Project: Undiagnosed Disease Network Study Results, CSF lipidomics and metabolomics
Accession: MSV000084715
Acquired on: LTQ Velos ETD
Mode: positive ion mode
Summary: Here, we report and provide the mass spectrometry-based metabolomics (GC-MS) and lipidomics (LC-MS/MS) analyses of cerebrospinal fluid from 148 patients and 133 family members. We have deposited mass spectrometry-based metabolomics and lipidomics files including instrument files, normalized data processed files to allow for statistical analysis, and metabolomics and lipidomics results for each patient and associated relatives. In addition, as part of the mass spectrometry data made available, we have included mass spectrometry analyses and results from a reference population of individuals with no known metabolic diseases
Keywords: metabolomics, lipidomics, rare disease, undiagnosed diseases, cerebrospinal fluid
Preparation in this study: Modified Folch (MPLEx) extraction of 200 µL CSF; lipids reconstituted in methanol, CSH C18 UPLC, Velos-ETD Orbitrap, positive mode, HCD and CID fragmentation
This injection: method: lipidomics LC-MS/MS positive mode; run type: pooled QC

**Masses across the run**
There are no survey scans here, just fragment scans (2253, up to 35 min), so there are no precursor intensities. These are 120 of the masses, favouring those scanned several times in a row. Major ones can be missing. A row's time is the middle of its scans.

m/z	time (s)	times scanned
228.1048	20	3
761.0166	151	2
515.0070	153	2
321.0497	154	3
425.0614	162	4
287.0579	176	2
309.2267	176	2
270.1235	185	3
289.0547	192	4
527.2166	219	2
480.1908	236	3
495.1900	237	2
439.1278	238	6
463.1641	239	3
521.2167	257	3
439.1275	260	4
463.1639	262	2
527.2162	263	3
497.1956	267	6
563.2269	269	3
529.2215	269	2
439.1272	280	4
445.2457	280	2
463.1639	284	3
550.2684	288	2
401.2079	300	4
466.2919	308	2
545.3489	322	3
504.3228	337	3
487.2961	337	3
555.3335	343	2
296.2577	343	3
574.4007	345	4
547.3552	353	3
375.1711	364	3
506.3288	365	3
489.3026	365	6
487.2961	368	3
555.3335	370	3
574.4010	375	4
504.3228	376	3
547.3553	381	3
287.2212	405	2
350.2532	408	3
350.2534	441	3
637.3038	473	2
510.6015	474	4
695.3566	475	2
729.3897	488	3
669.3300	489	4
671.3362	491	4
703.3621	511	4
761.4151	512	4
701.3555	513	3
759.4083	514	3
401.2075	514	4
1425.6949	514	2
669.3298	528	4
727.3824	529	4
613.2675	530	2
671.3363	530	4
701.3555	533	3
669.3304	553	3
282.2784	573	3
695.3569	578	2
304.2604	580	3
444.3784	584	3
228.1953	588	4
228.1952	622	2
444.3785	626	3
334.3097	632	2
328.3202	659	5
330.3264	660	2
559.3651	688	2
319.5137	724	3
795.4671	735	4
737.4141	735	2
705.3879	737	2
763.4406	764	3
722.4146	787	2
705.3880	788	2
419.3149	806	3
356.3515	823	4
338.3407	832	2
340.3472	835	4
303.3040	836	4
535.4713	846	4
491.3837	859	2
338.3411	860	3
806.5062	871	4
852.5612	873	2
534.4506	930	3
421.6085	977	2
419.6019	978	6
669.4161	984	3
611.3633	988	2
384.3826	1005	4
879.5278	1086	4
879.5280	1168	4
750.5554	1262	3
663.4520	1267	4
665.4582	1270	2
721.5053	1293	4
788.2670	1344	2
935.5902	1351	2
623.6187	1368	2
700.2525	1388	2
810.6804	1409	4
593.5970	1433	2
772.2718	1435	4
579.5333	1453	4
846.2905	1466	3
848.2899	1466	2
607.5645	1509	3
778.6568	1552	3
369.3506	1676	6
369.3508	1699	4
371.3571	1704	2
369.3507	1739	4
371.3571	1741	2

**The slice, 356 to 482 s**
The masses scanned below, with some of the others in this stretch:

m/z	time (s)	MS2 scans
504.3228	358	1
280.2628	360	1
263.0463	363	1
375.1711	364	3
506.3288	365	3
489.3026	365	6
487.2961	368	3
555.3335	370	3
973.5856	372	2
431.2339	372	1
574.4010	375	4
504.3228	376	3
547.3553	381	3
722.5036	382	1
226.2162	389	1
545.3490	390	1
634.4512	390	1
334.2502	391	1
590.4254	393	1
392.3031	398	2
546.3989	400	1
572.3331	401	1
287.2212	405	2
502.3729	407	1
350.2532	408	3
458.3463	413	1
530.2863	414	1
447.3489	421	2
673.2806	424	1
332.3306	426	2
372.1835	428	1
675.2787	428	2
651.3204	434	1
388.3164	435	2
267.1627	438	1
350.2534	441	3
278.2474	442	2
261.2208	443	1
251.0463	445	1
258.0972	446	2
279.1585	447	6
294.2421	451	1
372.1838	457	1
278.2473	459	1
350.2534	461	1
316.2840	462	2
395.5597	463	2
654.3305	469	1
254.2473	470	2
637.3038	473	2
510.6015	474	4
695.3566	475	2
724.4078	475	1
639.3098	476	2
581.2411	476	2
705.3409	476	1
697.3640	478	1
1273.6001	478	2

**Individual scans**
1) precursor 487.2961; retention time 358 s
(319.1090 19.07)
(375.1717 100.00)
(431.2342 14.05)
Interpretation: Tentatively CC(C)(C)c1cc2c(c(C(C)(C)C)c1)OP(=O)(O)Oc1c(cc(C(C)(C)C)cc1C(C)(C)C)C2 (C29H43O4P, [M+H]+). Likely class: Organic phosphoric acids and derivatives.
Peak formulas, by exact mass: 319.1090 C17H20O4P+ (loss of C12H24); 375.1717 C21H28O4P+ (loss of C8H16); 431.2342 C25H36O4P+ (loss of C4H8)
Structure candidates for C29H43O4P [M+H]+, most likely first: CC(C)(C)c1cc2c(c(C(C)(C)C)c1)OP(=O)(O)Oc1c(cc(C(C)(C)C)cc1C(C)(C)C)C2: 0.54; CC(C)(C)c1ccc2c(C(C)(C)C)c1Cc1c(C(C)(C)C)ccc(c1C(C)(C)C)OP(=O)(O)O2: 0.04; COP1(=O)Oc2c(cc(C(C)(C)C)cc2C(C)(C)C)-c2cc(C(C)(C)C)cc(C(C)(C)C)c2O1: 0.04; CC(C)(C)c1cc2c(c(C(C)(C)C)c1)Cc1c(cc(C(C)(C)C)cc1C(C)(C)C)OP(=O)(O)O2: 0.04; none of these: 0.34

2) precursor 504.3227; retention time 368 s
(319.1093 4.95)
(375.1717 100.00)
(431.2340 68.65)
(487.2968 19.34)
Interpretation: Ion formula probably C29H47NO4P+.
Peak formulas, by exact mass: 319.1093 C17H20O4P+ (loss of C12H27N); 375.1717 C21H28O4P+ (loss of C8H19N); 431.2340 C25H36O4P+ (loss of C4H11N); 487.2968 C29H44O4P+ (loss of NH3)
Structure candidates for C29H43O4P [M+NH4]+, most likely first: CC(C)(C)c1cc2c(c(C(C)(C)C)c1)OP(=O)(O)Oc1c(cc(C(C)(C)C)cc1C(C)(C)C)C2: 0.47; none of these: 0.53

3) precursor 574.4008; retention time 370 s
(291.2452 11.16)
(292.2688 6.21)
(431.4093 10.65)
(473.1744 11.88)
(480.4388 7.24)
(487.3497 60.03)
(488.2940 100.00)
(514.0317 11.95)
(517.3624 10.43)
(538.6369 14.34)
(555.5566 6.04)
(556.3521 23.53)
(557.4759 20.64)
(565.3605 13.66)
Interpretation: Tentative formulas, best first: C34H57NO4P+, score 0.10; C29H62NNaO4PS+, score 0.10. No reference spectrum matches.

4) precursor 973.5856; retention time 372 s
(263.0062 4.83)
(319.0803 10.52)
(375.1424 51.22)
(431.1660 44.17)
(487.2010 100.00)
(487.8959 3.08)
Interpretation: This mass peaks at the same time as that of scan 1, and together they fit one molecule, C29H43O4P, as [M+H]+ there and [2M+H]+ here. That would make the ion C58H87O8P2+.
Peak formulas, by exact mass: 487.2010 C23H37O7P2+

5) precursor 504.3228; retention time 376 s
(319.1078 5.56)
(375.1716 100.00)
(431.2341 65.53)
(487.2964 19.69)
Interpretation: Ion formula probably C29H47NO4P+.
Peak formulas, by exact mass: 375.1716 C21H28O4P+ (loss of C8H19N); 431.2341 C25H36O4P+ (loss of C4H11N); 487.2964 C29H44O4P+ (loss of NH3)
Structure candidates for C29H43O4P [M+NH4]+, most likely first: CC(C)(C)c1cc2c(c(C(C)(C)C)c1)OP(=O)(O)Oc1c(cc(C(C)(C)C)cc1C(C)(C)C)C2: 0.47; none of these: 0.53

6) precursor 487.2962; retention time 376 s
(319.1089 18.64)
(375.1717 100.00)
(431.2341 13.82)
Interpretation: Tentatively CC(C)(C)c1cc2c(c(C(C)(C)C)c1)OP(=O)(O)Oc1c(cc(C(C)(C)C)cc1C(C)(C)C)C2 (C29H43O4P, [M+H]+). Likely class: Organic phosphoric acids and derivatives.
Peak formulas, by exact mass: 319.1089 C17H20O4P+ (loss of C12H24); 375.1717 C21H28O4P+ (loss of C8H16); 431.2341 C25H36O4P+ (loss of C4H8)
Structure candidates for C29H43O4P [M+H]+, most likely first: CC(C)(C)c1cc2c(c(C(C)(C)C)c1)OP(=O)(O)Oc1c(cc(C(C)(C)C)cc1C(C)(C)C)C2: 0.53; CC(C)(C)c1ccc2c(C(C)(C)C)c1Cc1c(C(C)(C)C)ccc(c1C(C)(C)C)OP(=O)(O)O2: 0.04; COP1(=O)Oc2c(cc(C(C)(C)C)cc2C(C)(C)C)-c2cc(C(C)(C)C)cc(C(C)(C)C)c2O1: 0.04; CC(C)(C)c1cc2c(c(C(C)(C)C)c1)Cc1c(cc(C(C)(C)C)cc1C(C)(C)C)OP(=O)(O)O2: 0.04; none of these: 0.35

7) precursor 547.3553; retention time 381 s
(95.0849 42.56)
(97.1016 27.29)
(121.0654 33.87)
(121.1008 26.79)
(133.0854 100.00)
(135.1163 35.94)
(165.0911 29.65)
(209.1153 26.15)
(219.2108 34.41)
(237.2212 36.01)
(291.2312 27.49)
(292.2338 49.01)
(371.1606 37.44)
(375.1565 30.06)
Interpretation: Fragments with one fitting formula: 165.0911 C10H13O2+, 135.1163 C10H15+, 121.1008 C9H13+, 97.1016 C7H13+. No formula scored well. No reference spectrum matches.

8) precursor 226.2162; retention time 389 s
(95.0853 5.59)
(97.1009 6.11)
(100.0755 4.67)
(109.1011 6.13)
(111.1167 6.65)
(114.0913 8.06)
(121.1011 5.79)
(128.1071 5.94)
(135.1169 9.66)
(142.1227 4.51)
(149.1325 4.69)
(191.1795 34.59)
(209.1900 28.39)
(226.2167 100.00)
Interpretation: Ion formula C14H28NO+; adduct and structure open.
Peak formulas, by exact mass: 95.0853 C7H11+ (loss of C7H17NO); 97.1009 C7H13+ (loss of C7H15NO); 100.0755 C5H10NO+ (loss of C9H18); 109.1011 C8H13+ (loss of C6H15NO); 111.1167 C8H15+ (loss of C6H13NO); 114.0913 C6H12NO+ (loss of C8H16); 121.1011 C9H13+; 128.1071 C7H14NO+ (loss of C7H14); 142.1227 C8H16NO+ (loss of C6H12); 149.1325 C11H17+; 191.1795 C14H23+ (loss of H2O + NH3); 209.1900 C14H25O+ (loss of NH3); 226.2167 C14H28NO+ precursor

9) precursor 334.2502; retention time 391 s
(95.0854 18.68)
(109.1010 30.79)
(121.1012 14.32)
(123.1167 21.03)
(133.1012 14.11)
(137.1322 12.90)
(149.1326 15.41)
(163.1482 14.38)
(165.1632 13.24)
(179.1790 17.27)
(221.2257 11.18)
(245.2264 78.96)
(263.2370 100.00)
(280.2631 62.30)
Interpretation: Fragments with one fitting formula: 165.1632 C12H21+, 163.1482 C12H19+, 149.1326 C11H17+, 137.1322 C10H17+, 133.1012 C10H13+, 123.1167 C9H15+, 121.1012 C9H13+, 109.1010 C8H13+, 95.0854 C7H11+. No formula scored well. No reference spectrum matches.

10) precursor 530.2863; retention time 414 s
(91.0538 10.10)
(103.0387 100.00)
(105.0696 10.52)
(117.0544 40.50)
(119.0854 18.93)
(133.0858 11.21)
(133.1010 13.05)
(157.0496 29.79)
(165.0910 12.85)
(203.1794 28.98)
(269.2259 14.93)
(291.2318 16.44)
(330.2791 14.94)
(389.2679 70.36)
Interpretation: C26H45NO8P+; most likely C26H44NO8P as [M+H]+. No structure assigned.
Peak formulas, by exact mass: 91.0538 C7H7+; 103.0387 C4H7O3+; 105.0696 C8H9+; 117.0544 C5H9O3+; 119.0854 C9H11+; 133.0858 C6H13O3+; 133.1010 C10H13+; 157.0496 C7H9O4+; 165.0910 C10H13O2+; 203.1794 C15H23+; 269.2259 C20H29+; 291.2318 C19H31O2+; 330.2791 C22H36NO+; 389.2679 C24H37O4+ (loss of C2H8NO4P)
Structure candidates for C26H44NO8P [M+H]+, most likely first: CCCCCC=CCC=CCC=CCC=CCCCC(=O)OCC(COP(=O)(O)OCCN)OC=O (in silico): 0.07; CCCCCC=CCC=CCC=CCC=CCCCC(=O)OC(COC=O)COP(=O)(O)OCCN (in silico): 0.06; none of these: 0.87

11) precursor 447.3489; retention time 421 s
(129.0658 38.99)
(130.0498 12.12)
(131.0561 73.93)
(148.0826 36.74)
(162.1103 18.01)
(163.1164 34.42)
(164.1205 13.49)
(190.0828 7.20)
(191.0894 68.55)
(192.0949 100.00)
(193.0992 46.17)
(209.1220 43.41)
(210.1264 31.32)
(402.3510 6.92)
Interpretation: Fragments with one fitting formula: 130.0498 C5H8NO3+, 129.0658 C5H9N2O2+. No formula scored well. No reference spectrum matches.

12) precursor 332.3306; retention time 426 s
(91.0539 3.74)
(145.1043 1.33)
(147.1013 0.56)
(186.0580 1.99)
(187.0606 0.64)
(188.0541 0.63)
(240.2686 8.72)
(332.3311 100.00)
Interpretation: Tentatively Benzyl-dimethyl-tetradecylammonium, CCCCCCCCCCCCCC[N+](C)(C)Cc1ccccc1 or a related isomer (C23H42N, [M]+). Likely class: Benzene and substituted derivatives.
Peak formulas, by exact mass: 91.0539 C7H7+; 240.2686 C16H34N+ (loss of C7H8); 332.3311 C23H42N+ precursor

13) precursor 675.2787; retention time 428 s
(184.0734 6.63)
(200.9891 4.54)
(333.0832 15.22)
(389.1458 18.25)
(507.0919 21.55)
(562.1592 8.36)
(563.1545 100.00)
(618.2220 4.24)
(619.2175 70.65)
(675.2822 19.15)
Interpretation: Losses from the precursor: C4H8 to 619.2175. No formula scored well. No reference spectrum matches.

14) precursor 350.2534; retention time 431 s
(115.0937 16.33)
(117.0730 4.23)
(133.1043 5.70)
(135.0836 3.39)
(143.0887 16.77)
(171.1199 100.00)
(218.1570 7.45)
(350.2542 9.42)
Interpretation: Tentative formulas, best first: C18H40NOS2+, score 0.13. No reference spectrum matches.

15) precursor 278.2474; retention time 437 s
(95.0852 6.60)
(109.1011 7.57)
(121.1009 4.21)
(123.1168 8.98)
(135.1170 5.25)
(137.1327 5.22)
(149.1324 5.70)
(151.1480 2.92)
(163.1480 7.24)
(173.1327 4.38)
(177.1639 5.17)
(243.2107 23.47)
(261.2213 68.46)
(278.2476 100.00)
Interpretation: Ion formula C18H32NO+; adduct and structure open.
Peak formulas, by exact mass: 95.0852 C7H11+ (loss of C11H21NO); 109.1011 C8H13+ (loss of C10H19NO); 121.1009 C9H13+ (loss of C9H19NO); 123.1168 C9H15+ (loss of C9H17NO); 135.1170 C10H15+ (loss of C8H17NO); 137.1327 C10H17+ (loss of C8H15NO); 149.1324 C11H17+ (loss of C7H15NO); 151.1480 C11H19+ (loss of C7H13NO); 163.1480 C12H19+ (loss of C6H13NO); 177.1639 C13H21+ (loss of C5H11NO); 243.2107 C18H27+ (loss of H2O + NH3); 261.2213 C18H29O+ (loss of NH3); 278.2476 C18H32NO+ precursor

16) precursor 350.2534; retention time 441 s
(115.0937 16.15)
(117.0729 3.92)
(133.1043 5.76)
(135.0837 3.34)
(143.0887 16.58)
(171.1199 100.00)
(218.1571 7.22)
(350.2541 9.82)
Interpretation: Tentative formulas, best first: C18H40NOS2+, score 0.16. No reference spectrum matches.

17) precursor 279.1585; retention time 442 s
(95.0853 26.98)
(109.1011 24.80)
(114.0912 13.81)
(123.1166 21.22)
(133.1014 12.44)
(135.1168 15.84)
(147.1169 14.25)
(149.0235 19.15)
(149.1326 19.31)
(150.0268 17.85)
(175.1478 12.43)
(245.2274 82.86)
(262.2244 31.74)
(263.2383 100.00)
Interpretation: C16H23O4+; most likely C16H22O4 as [M+H]+. No structure assigned.

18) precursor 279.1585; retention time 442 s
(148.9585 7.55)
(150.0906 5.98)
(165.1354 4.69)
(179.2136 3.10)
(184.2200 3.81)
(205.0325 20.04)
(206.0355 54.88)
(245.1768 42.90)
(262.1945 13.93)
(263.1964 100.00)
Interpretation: Ion formula C16H23O4+; adduct and structure open. This scan alone may not settle the call. Some main peaks are unassigned, so the spectrum may be mixed.

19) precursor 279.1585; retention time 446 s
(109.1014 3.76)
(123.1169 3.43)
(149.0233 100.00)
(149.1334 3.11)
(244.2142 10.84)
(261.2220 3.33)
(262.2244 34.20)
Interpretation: C16H23O4+; most likely C16H22O4 as [M+H]+. No structure assigned. Likely class: Benzene and substituted derivatives. This scan alone may not settle the call.
Peak formulas, by exact mass: 149.0233 C8H5O3+ (loss of C8H18O)

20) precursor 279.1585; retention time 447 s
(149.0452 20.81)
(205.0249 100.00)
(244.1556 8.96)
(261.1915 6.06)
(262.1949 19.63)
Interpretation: Ion formula C16H23O4+; adduct and structure open. This scan alone may not settle the call. Some main peaks are unassigned, so the spectrum may be mixed.

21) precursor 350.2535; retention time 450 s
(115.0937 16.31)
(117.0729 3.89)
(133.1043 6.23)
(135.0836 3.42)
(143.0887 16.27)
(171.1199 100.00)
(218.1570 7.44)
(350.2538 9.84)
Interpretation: Tentative formulas, best first: C18H40NOS2+, score 0.20. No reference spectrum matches.

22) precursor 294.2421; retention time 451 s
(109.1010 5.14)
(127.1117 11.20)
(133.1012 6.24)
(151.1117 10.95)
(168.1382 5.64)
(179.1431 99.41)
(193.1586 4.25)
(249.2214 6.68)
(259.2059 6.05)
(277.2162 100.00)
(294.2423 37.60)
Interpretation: Ion formula C18H32NO2+; adduct and structure open.
Peak formulas, by exact mass: 109.1010 C8H13+ (loss of C10H19NO2); 127.1117 C8H15O+ (loss of C10H17NO); 133.1012 C10H13+ (loss of C8H19NO2); 151.1117 C10H15O+ (loss of C8H17NO); 168.1382 C10H18NO+ (loss of C8H14O); 179.1431 C12H19O+ (loss of C6H13NO); 193.1586 C13H21O+ (loss of C5H11NO); 249.2214 C17H29O+ (loss of CH3NO); 259.2059 C18H27O+ (loss of H2O + NH3); 277.2162 C18H29O2+ (loss of NH3); 294.2423 C18H32NO2+ precursor

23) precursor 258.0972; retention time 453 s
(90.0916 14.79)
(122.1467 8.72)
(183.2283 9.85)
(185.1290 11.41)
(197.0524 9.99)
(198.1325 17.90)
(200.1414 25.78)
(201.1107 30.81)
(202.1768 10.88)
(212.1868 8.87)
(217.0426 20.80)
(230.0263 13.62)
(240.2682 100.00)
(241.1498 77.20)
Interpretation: Fragments with one fitting formula: 90.0916 C4H12NO+. No formula scored well. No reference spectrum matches.

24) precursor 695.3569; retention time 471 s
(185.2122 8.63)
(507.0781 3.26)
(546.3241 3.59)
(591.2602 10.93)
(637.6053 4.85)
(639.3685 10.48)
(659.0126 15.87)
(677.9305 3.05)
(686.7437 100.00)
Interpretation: Ion formula probably C35H57N2O8P2+. This ion alone may not settle the call. Some main peaks are unassigned, so the spectrum may be mixed.

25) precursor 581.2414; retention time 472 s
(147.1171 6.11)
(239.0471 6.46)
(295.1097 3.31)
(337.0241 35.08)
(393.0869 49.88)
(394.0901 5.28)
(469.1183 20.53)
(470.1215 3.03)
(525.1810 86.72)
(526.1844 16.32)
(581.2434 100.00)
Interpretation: Losses from the precursor: C4H8 to 525.1810. Fragments with one fitting formula: 147.1171 C11H15+. No formula scored well. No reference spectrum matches.

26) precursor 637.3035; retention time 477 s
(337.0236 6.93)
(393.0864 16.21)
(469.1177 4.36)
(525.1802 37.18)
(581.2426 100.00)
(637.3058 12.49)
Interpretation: Ion formula probably C33H51O8P2+. This ion alone may not settle the call.
Peak formulas, by exact mass: 337.0236 C11H15O8P2+; 393.0864 C15H23O8P2+; 469.1177 C21H27O8P2+ (loss of C12H24); 525.1802 C25H35O8P2+ (loss of C8H16); 581.2426 C29H43O8P2+ (loss of C4H8); 637.3058 C33H51O8P2+ precursor

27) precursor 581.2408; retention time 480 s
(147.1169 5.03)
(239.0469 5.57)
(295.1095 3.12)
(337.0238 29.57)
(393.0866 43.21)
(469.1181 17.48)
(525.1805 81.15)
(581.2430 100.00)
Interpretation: Losses from the precursor: C4H8 to 525.1805. Fragments with one fitting formula: 147.1169 C11H15+. Tentative formulas, best first: C29H43O8P2+, score 0.28. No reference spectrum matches.

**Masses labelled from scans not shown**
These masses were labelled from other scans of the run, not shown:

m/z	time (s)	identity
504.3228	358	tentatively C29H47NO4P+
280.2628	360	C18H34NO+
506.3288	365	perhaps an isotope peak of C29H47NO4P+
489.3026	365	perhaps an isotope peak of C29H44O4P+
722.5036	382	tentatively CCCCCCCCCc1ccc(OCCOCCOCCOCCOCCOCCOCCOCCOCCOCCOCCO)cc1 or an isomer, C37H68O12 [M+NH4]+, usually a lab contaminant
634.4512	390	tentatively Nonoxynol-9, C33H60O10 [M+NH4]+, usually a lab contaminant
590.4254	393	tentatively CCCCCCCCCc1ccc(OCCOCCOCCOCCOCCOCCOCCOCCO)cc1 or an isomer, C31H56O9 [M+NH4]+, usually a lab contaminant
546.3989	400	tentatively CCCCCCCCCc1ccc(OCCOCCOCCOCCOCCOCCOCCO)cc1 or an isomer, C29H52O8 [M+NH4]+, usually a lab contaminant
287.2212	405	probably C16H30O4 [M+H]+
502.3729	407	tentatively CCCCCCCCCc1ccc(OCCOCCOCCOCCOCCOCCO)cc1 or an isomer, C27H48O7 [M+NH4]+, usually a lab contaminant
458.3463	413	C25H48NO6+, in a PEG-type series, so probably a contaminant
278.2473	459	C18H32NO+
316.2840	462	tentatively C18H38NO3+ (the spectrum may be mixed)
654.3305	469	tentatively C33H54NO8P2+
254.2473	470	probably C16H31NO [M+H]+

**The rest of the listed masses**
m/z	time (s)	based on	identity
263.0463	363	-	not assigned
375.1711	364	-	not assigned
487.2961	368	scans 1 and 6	tentatively CC(C)(C)c1cc2c(c(C(C)(C)C)c1)OP(=O)(O)Oc1c(cc(C(C)(C)C)cc1C(C)(C)C)C2, C29H43O4P [M+H]+, usually a lab contaminant
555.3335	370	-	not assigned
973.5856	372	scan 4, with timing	probably [2M+H]+ of the molecule that gives 487.2961 (C29H43O4P), usually a lab contaminant
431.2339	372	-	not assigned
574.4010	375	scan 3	not assigned
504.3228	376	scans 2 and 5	tentatively C29H47NO4P+
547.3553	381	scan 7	not assigned
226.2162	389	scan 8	C14H28NO+
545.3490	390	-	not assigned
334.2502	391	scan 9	not assigned
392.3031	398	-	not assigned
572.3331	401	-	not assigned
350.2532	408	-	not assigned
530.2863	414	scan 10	probably C26H44NO8P [M+H]+
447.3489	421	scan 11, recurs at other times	not assigned (perhaps background, or a peak's tail)
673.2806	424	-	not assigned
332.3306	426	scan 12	tentatively Benzyl-dimethyl-tetradecylammonium or an isomer, C23H42N [M]+, usually a lab contaminant
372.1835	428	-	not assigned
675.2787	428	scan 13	not assigned
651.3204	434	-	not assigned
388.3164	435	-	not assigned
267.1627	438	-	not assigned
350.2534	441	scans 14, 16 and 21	not assigned
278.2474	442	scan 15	C18H32NO+
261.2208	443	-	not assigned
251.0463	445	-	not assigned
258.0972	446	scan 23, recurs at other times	not assigned (perhaps background, or a peak's tail)
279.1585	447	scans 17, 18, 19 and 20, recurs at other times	probably C16H22O4 [M+H]+ (perhaps background, or a peak's tail)
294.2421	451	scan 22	C18H32NO2+
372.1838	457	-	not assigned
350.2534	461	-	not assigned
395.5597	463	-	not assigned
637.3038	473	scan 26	tentatively C33H51O8P2+
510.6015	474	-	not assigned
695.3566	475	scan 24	tentatively C35H57N2O8P2+ (the spectrum may be mixed)
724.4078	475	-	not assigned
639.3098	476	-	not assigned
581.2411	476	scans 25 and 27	not assigned
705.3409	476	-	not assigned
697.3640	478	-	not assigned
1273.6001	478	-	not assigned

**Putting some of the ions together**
- At 368 s, 2 masses probably come from one molecule, tentatively CC(C)(C)c1cc2c(c(C(C)(C)C)c1)OP(=O)(O)Oc1c(cc(C(C)(C)C)cc1C(C)(C)C)C2 (C29H43O4P), usually a lab contaminant: 487.2961 [M+H]+ and 973.5856 [2M+H]+.